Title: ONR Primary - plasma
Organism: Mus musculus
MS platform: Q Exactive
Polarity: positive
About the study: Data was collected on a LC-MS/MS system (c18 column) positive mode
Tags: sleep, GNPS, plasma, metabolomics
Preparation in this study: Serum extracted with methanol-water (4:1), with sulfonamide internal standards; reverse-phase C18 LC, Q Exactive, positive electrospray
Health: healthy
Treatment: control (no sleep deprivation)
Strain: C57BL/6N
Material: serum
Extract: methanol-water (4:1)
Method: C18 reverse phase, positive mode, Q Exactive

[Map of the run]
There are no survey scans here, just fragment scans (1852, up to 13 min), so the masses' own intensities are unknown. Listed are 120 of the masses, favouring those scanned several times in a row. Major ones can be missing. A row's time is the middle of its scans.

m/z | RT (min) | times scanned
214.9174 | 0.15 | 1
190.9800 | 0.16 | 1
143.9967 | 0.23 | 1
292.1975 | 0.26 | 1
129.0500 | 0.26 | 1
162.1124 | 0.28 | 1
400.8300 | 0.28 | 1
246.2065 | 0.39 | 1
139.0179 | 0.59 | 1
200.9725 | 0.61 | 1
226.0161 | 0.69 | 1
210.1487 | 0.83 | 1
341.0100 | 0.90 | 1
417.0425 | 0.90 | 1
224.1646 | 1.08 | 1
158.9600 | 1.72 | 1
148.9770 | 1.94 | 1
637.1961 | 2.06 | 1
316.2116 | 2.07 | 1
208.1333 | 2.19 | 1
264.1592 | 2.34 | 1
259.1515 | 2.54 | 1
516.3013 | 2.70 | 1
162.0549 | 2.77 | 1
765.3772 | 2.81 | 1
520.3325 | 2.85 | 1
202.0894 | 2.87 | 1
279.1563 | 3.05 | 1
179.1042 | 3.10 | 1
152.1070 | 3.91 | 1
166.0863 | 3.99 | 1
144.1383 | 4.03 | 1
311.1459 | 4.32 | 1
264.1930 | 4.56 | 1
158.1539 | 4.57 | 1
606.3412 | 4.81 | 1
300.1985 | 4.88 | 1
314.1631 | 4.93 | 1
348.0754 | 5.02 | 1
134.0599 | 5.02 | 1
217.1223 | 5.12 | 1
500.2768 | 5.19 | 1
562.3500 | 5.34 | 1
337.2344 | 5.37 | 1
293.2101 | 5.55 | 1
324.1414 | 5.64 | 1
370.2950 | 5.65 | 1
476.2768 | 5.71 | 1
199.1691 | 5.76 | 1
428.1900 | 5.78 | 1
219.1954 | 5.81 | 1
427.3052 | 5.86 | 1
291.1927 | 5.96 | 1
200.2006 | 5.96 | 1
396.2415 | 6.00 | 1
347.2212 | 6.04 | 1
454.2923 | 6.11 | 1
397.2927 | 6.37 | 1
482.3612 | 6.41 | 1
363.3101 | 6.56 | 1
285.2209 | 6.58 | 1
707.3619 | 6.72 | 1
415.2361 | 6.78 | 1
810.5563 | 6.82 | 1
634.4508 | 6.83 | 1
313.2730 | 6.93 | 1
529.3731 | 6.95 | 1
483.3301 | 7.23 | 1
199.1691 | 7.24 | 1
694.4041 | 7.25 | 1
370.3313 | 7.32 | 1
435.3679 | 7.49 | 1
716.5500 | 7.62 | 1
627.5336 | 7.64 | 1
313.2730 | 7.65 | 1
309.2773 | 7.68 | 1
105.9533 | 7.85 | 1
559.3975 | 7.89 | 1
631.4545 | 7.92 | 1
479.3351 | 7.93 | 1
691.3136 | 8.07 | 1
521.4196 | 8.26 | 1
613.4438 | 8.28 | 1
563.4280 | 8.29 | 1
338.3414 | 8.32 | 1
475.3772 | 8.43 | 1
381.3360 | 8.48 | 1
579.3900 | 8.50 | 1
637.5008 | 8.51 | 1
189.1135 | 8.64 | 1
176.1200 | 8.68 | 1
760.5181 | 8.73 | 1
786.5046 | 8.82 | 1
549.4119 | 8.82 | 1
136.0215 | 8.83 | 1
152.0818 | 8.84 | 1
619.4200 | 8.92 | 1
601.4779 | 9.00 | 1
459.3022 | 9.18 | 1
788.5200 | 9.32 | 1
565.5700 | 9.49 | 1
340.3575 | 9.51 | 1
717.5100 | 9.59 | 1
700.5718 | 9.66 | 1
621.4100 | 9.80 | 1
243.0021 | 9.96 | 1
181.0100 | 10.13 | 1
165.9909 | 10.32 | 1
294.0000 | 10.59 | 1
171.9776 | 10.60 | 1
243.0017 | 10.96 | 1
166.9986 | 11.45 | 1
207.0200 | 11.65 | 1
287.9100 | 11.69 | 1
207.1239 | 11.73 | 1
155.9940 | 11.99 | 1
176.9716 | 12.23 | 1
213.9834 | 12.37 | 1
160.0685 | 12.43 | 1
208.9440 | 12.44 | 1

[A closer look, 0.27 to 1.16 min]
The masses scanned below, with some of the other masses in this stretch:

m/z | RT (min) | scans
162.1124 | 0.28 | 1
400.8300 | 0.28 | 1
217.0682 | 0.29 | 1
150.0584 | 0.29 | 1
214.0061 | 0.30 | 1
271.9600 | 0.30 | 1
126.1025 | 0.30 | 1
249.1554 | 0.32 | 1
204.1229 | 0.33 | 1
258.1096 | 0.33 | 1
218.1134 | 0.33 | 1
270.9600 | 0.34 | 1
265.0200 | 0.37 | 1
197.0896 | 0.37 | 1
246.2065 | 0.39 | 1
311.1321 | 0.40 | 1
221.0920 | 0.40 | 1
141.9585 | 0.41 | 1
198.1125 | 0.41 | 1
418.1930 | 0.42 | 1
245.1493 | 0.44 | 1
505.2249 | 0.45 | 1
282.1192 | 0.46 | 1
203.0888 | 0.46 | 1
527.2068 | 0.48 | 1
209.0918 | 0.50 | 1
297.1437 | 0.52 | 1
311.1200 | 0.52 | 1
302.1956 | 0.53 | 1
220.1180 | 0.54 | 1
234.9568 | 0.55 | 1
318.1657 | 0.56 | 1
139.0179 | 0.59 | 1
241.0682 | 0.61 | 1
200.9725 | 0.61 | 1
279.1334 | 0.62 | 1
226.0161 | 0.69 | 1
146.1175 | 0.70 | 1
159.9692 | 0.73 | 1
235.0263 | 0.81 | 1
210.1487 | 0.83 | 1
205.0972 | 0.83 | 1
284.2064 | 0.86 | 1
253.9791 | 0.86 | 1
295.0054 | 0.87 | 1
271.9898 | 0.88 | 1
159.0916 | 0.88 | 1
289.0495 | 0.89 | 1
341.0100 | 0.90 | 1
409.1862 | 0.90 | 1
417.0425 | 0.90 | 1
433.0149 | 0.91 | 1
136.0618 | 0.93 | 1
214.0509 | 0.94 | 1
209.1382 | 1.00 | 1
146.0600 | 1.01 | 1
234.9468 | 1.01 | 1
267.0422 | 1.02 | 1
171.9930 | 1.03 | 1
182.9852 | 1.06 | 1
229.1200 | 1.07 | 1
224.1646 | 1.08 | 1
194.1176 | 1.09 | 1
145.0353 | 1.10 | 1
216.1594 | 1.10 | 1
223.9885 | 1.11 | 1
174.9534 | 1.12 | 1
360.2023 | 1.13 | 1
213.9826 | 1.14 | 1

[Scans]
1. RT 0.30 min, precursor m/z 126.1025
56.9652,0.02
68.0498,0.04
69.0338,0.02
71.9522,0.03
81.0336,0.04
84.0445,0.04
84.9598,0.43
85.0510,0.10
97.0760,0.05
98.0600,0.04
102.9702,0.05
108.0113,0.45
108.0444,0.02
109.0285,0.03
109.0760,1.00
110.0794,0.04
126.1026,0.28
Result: Composition C6H12N3+; not identified further. Another ion of the same compound would help confirm this.
Peak assignments: 97.0760 C5H9N2+ | 109.0760 C6H9N2+ | 126.1026 C6H12N3+ (precursor)

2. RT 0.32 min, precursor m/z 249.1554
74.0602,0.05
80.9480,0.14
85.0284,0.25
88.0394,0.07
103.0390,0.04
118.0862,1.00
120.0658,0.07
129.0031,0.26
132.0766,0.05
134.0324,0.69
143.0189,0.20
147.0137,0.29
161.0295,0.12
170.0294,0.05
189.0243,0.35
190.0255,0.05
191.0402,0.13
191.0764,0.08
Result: Composition C9H21N4O4+; not identified further. Another ion of the same compound would help confirm this.
Peak assignments: 74.0602 C3H8NO+ | 85.0284 C4H5O2+ | 88.0394 C3H6NO2+ | 103.0390 C4H7O3+ | 118.0862 C5H12NO2+ | 120.0658 C4H10NO3+ | 132.0766 C4H10N3O2+

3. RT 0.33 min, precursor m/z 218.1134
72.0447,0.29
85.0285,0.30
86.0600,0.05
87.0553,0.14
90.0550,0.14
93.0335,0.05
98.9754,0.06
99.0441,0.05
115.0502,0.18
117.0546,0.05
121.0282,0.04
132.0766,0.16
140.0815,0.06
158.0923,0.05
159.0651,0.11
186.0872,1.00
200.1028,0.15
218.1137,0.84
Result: Composition C8H16N3O4+; not identified further. Likely class: Carboxylic acids and derivatives.
Peak assignments: 72.0447 C3H6NO+ | 85.0285 C4H5O2+ | 86.0600 C4H8NO+ | 87.0553 C3H7N2O+ | 90.0550 C3H8NO2+ | 93.0335 C6H5O+ | 99.0441 C5H7O2+ | 115.0502 C4H7N2O2+ | 121.0282 C7H5O2+ | 132.0766 C4H10N3O2+ | 140.0815 C6H10N3O+ | 158.0923 C6H12N3O2+ | 159.0651 C7H11O4+ | 186.0872 C7H12N3O3+ | 200.1028 C8H14N3O3+ | 218.1137 C8H16N3O4+ (precursor)

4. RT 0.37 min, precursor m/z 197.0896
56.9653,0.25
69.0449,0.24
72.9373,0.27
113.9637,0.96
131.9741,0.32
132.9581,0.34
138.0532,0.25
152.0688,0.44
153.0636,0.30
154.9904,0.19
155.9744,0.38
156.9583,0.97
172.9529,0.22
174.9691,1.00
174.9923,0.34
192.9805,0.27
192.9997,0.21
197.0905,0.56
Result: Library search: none. No confident formula. Losses from the precursor: CH3NO to 152.0688. Fragments with one fitting formula: 69.0449 C3H5N2+.

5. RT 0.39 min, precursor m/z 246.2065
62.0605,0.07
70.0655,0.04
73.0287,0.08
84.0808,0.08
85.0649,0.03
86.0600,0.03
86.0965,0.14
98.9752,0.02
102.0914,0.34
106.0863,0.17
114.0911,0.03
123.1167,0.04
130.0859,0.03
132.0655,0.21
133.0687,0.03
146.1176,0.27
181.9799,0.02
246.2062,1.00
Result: Composition C13H28NO3+; not identified further.
Peak assignments: 62.0605 C2H8NO+ | 70.0655 C4H8N+ | 73.0287 C3H5O2+ | 84.0808 C5H10N+ | 85.0649 C5H9O+ | 86.0600 C4H8NO+ | 86.0965 C5H12N+ | 102.0914 C5H12NO+ | 106.0863 C4H12NO2+ | 114.0911 C6H12NO+ | 123.1167 C9H15+ | 130.0859 C6H12NO2+ | 132.0655 C5H10NO3+ | 146.1176 C7H16NO2+ | 246.2062 C13H28NO3+ (precursor)
Structure candidates for C13H27NO3 [M+H]+, most likely first: CC1(C)CC(O)CC(C)(C)N1CCOCCO (in silico), p=0.16 | CC(C)(O)CON1C(C)(C)CC(O)CC1(C)C, p=0.06 | something else, p=0.78

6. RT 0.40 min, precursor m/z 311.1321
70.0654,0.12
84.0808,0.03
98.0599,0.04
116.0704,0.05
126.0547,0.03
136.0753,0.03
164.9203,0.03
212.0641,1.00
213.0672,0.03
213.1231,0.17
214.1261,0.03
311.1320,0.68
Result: C11H20N4NaO5+; most likely C11H20N4O5 as [M+Na]+. No structure assigned.
Peak assignments: 70.0654 C4H8N+ | 116.0704 C5H10NO2+ | 212.0641 C6H11N3NaO4+ | 213.1231 C10H17N2O3+ | 311.1320 C11H20N4NaO5+ (precursor)

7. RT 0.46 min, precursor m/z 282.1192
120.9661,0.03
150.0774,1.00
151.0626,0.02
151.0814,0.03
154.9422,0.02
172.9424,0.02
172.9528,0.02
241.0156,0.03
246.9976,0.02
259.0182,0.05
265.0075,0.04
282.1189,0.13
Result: Composition C11H16N5O4+; not identified further. Likely class: Purine nucleosides.
Peak assignments: 150.0774 C6H8N5+ | 282.1189 C11H16N5O4+ (precursor)

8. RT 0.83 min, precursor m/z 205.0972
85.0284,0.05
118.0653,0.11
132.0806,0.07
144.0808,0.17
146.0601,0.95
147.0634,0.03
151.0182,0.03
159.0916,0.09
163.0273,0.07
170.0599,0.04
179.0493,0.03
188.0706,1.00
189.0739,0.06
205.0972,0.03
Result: Putatively Tryptophan (C11H12N2O2, [M+H]+): NC(Cc1c[nH]c2ccccc12)C(=O)O Ambiguous: O=C(O)CNCc1c[nH]c2ccccc12 fits too. Belongs to Indoles and derivatives.
Peak assignments: 118.0653 C8H8N+ | 132.0806 C9H10N+ | 144.0808 C10H10N+ | 146.0601 C9H8NO+ | 159.0916 C10H11N2+ | 170.0599 C11H8NO+ | 188.0706 C11H10NO2+ | 205.0972 C11H13N2O2+ (precursor)

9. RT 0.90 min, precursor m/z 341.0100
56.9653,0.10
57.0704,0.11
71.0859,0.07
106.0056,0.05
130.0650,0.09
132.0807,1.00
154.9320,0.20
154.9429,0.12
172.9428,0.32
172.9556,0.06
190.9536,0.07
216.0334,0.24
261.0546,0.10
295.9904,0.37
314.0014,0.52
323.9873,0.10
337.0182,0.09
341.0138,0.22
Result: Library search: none. No confident formula. Fragments with one fitting formula: 132.0807 C9H10N+, 130.0650 C9H8N+, 71.0859 C5H11+, 57.0704 C4H9+.

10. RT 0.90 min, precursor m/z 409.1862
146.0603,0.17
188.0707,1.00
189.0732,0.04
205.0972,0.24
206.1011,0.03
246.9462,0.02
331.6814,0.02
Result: Comes out with scan 8, and together they fit one molecule, C11H12N2O2, as [M+H]+ there and [2M+H]+ here. So this ion is probably C22H25N4O4+.
Peak assignments: 146.0603 C9H8NO+ | 188.0707 C11H10NO2+ | 205.0972 C11H13N2O2+

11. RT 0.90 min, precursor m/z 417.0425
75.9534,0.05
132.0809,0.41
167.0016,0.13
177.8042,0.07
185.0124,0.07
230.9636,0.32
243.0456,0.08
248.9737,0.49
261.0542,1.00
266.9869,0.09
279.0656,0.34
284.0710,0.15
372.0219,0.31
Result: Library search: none. No confident formula. Losses from the precursor: CH3NO to 372.0219. Fragments with one fitting formula: 132.0809 C9H10N+.

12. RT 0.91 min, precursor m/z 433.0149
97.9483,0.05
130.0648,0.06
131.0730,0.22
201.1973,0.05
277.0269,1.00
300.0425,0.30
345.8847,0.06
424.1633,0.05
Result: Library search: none. Candidate ion formulas, none certain: C9H15N4O12P2+ 0.13. Fragments with one fitting formula: 130.0648 C9H8N+.

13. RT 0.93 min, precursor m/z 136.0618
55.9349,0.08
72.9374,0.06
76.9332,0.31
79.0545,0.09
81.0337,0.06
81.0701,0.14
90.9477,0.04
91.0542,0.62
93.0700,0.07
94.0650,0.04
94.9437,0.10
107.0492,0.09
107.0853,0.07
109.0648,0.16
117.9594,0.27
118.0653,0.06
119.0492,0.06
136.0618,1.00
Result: Tentative composition C5H6N5+. This spectrum alone may not be enough to confirm it.

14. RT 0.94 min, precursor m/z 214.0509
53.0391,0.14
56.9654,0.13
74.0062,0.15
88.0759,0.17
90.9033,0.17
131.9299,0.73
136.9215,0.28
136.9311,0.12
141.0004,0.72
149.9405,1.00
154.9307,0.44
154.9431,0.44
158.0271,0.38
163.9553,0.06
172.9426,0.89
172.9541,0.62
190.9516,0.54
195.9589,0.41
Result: Reads as metal adduct ion.

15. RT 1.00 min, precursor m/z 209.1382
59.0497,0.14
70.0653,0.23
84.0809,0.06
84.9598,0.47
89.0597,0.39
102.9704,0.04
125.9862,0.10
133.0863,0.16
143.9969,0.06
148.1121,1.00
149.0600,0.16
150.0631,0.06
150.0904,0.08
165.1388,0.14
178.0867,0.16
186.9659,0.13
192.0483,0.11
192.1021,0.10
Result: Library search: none. No confident formula. Fragments with one fitting formula: 165.1388 C10H17N2+, 133.0863 C6H13O3+, 89.0597 C4H9O2+, 84.0809 C5H10N+, 70.0653 C4H8N+, 59.0497 C3H7O+.

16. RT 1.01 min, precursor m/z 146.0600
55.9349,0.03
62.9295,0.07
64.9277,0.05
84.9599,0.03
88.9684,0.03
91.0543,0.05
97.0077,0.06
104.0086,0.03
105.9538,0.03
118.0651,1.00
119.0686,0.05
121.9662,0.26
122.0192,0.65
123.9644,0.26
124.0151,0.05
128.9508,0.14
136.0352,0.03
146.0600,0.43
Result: Composition C9H8NO+; not identified further.

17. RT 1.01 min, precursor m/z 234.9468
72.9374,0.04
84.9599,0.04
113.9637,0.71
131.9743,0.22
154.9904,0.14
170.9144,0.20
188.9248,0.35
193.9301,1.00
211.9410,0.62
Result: Reads as inorganic or metal-containing ion.

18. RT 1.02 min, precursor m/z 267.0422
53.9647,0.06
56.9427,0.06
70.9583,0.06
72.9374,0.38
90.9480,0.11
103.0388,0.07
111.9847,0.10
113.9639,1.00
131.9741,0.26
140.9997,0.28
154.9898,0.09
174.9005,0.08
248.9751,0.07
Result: Reads as inorganic or metal-containing ion.

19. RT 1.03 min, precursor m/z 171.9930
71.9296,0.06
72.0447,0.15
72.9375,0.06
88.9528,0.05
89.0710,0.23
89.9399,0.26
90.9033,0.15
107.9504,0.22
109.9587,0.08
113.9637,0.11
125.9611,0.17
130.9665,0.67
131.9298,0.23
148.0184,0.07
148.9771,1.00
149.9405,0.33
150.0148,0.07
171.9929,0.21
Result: Reads as inorganic or metal-containing ion.

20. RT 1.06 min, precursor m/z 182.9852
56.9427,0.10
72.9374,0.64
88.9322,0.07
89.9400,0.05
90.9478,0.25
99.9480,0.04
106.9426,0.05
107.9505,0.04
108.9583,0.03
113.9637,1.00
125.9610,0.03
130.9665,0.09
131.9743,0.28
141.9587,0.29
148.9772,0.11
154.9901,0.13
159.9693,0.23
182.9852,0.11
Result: Reads as inorganic or metal-containing ion.

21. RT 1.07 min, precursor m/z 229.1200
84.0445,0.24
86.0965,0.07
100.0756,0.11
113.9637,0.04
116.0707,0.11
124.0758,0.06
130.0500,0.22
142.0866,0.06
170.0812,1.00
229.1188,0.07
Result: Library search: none. No confident formula. Fragments with one fitting formula: 170.0812 C8H12NO3+, 142.0866 C7H12NO2+, 130.0500 C5H8NO3+, 124.0758 C7H10NO+, 116.0707 C5H10NO2+, 100.0756 C5H10NO+, 86.0965 C5H12N+, 84.0445 C4H6NO+.

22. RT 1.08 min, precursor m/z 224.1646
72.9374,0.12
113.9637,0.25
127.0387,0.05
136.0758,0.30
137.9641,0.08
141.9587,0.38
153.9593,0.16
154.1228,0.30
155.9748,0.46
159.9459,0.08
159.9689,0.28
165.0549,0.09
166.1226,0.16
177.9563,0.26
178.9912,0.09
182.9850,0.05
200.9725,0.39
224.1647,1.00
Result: Tentative composition C13H22NO2+. Some main peaks are unassigned, so the spectrum may be mixed.

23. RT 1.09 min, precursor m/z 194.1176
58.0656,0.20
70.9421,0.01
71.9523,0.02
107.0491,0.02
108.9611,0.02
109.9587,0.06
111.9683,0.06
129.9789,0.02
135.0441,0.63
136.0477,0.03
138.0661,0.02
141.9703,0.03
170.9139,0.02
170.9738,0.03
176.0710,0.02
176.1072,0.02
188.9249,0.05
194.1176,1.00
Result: C11H16NO2+; most likely C11H15NO2 as [M+H]+. No structure assigned. A better scan would help confirm this.
Peak assignments: 58.0656 C3H8N+ | 135.0441 C8H7O2+ | 194.1176 C11H16NO2+ (precursor)

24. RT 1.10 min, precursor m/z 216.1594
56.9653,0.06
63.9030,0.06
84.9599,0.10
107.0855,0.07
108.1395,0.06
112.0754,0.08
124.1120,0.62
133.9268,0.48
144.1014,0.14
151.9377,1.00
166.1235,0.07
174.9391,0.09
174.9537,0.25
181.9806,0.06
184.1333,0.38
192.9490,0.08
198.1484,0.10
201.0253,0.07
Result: Tentative composition C11H22NO3+. This spectrum alone may not be enough to confirm it. Some main peaks are unassigned, so the spectrum may be mixed.

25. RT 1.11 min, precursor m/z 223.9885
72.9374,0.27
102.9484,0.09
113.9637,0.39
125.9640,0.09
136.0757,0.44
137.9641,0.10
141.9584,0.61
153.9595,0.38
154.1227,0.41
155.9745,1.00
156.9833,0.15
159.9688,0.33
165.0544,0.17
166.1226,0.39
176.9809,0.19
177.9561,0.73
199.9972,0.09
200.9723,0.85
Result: Reads as inorganic or metal-containing ion.

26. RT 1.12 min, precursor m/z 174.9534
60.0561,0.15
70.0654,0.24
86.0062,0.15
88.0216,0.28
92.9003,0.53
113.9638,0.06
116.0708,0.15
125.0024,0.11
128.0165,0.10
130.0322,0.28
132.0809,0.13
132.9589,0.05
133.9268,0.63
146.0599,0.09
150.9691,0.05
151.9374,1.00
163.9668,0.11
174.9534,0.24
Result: Reads as inorganic or metal-containing ion.

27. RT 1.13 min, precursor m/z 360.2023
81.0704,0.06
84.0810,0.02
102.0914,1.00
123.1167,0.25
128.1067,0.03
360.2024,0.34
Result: C17H30NO7+; most likely C17H29NO7 as [M+H]+. No structure assigned.
Peak assignments: 81.0704 C6H9+ | 102.0914 C5H12NO+ | 123.1167 C9H15+ | 360.2024 C17H30NO7+ (precursor)
Structure candidates for C17H29NO7 [M+H]+, most likely first: CC1(C)CC(OC(=O)CC(CC(=O)O)C(=O)O)CC(C)(C)N1CCO (in silico), p=0.13 | something else, p=0.87

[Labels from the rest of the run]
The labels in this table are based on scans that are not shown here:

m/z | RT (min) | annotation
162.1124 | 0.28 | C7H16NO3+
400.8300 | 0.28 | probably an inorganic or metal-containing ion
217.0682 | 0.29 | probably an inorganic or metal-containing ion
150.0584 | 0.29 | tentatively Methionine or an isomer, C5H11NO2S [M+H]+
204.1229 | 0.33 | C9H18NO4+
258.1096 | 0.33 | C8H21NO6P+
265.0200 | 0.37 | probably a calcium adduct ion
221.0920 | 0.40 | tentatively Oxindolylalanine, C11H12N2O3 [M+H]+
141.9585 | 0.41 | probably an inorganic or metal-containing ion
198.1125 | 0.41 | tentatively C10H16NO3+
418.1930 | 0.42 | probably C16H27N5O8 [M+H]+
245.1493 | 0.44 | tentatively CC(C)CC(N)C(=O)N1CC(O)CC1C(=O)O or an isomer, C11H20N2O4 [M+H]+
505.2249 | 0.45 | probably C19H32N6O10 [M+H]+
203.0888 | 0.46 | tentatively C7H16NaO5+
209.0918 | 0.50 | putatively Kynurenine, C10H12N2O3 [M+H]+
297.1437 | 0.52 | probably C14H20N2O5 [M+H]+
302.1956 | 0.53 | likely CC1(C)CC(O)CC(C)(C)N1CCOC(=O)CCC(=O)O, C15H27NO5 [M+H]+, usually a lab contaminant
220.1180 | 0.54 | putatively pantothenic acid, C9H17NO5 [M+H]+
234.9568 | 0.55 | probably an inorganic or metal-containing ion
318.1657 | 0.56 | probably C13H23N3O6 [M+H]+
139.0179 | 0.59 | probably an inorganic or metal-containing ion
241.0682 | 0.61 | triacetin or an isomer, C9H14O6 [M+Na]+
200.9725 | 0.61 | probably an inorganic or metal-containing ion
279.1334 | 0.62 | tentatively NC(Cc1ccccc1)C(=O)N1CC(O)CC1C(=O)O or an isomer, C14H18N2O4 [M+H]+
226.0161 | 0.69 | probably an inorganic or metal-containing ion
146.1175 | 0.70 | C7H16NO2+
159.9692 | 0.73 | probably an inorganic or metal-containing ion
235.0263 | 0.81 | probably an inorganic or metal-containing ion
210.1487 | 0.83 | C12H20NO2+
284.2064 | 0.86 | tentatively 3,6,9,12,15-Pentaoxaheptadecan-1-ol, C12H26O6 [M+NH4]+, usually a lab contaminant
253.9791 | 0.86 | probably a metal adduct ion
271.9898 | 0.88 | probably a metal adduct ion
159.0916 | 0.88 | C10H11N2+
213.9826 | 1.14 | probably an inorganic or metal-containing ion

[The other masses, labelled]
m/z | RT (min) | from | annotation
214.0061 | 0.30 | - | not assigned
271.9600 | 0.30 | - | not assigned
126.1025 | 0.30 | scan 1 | probably C6H12N3+
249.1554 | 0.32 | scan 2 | probably C9H21N4O4+
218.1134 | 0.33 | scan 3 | C8H16N3O4+
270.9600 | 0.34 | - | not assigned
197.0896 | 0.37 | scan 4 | not assigned
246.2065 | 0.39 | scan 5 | C13H28NO3+
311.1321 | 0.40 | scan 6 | probably C11H20N4O5 [M+Na]+
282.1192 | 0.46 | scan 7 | C11H16N5O4+
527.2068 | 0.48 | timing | probably [M+Na]+ of the molecule that gives 505.2249 (C19H32N6O10)
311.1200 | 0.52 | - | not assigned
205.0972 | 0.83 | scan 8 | putatively Tryptophan or an isomer, C11H12N2O2 [M+H]+
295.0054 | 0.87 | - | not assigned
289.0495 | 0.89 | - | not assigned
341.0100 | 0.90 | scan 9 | not assigned
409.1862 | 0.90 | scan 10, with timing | probably [2M+H]+ of the molecule that gives 205.0972 (putatively Tryptophan or an isomer)
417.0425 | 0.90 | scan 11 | not assigned
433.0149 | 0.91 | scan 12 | not assigned
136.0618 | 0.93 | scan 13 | tentatively C5H6N5+
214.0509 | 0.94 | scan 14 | probably a metal adduct ion
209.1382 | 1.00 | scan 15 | not assigned
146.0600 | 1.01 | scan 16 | probably C9H8NO+
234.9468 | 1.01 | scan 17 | probably an inorganic or metal-containing ion
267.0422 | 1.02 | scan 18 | probably an inorganic or metal-containing ion
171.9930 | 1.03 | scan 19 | probably an inorganic or metal-containing ion
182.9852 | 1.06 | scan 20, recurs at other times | probably an inorganic or metal-containing ion (perhaps background, or a peak's tail)
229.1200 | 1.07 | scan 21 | not assigned
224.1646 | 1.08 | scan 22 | tentatively C13H22NO2+ (the spectrum may be mixed)
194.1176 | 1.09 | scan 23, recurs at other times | probably C11H15NO2 [M+H]+ (perhaps background, or a peak's tail)
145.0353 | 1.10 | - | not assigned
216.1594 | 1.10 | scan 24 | tentatively C11H22NO3+ (the spectrum may be mixed)
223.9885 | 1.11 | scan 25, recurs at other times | probably an inorganic or metal-containing ion (perhaps background, or a peak's tail)
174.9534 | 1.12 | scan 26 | probably an inorganic or metal-containing ion
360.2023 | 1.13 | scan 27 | probably C17H29NO7 [M+H]+

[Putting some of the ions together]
- At 0.45 min, 2 masses probably come from one molecule, C19H32N6O10: 505.2249 [M+H]+ and 527.2068 [M+Na]+.
- At 0.83 min, 2 masses probably come from one molecule, putatively Tryptophan or an isomer (C11H12N2O2): 205.0972 [M+H]+ and 409.1862 [2M+H]+.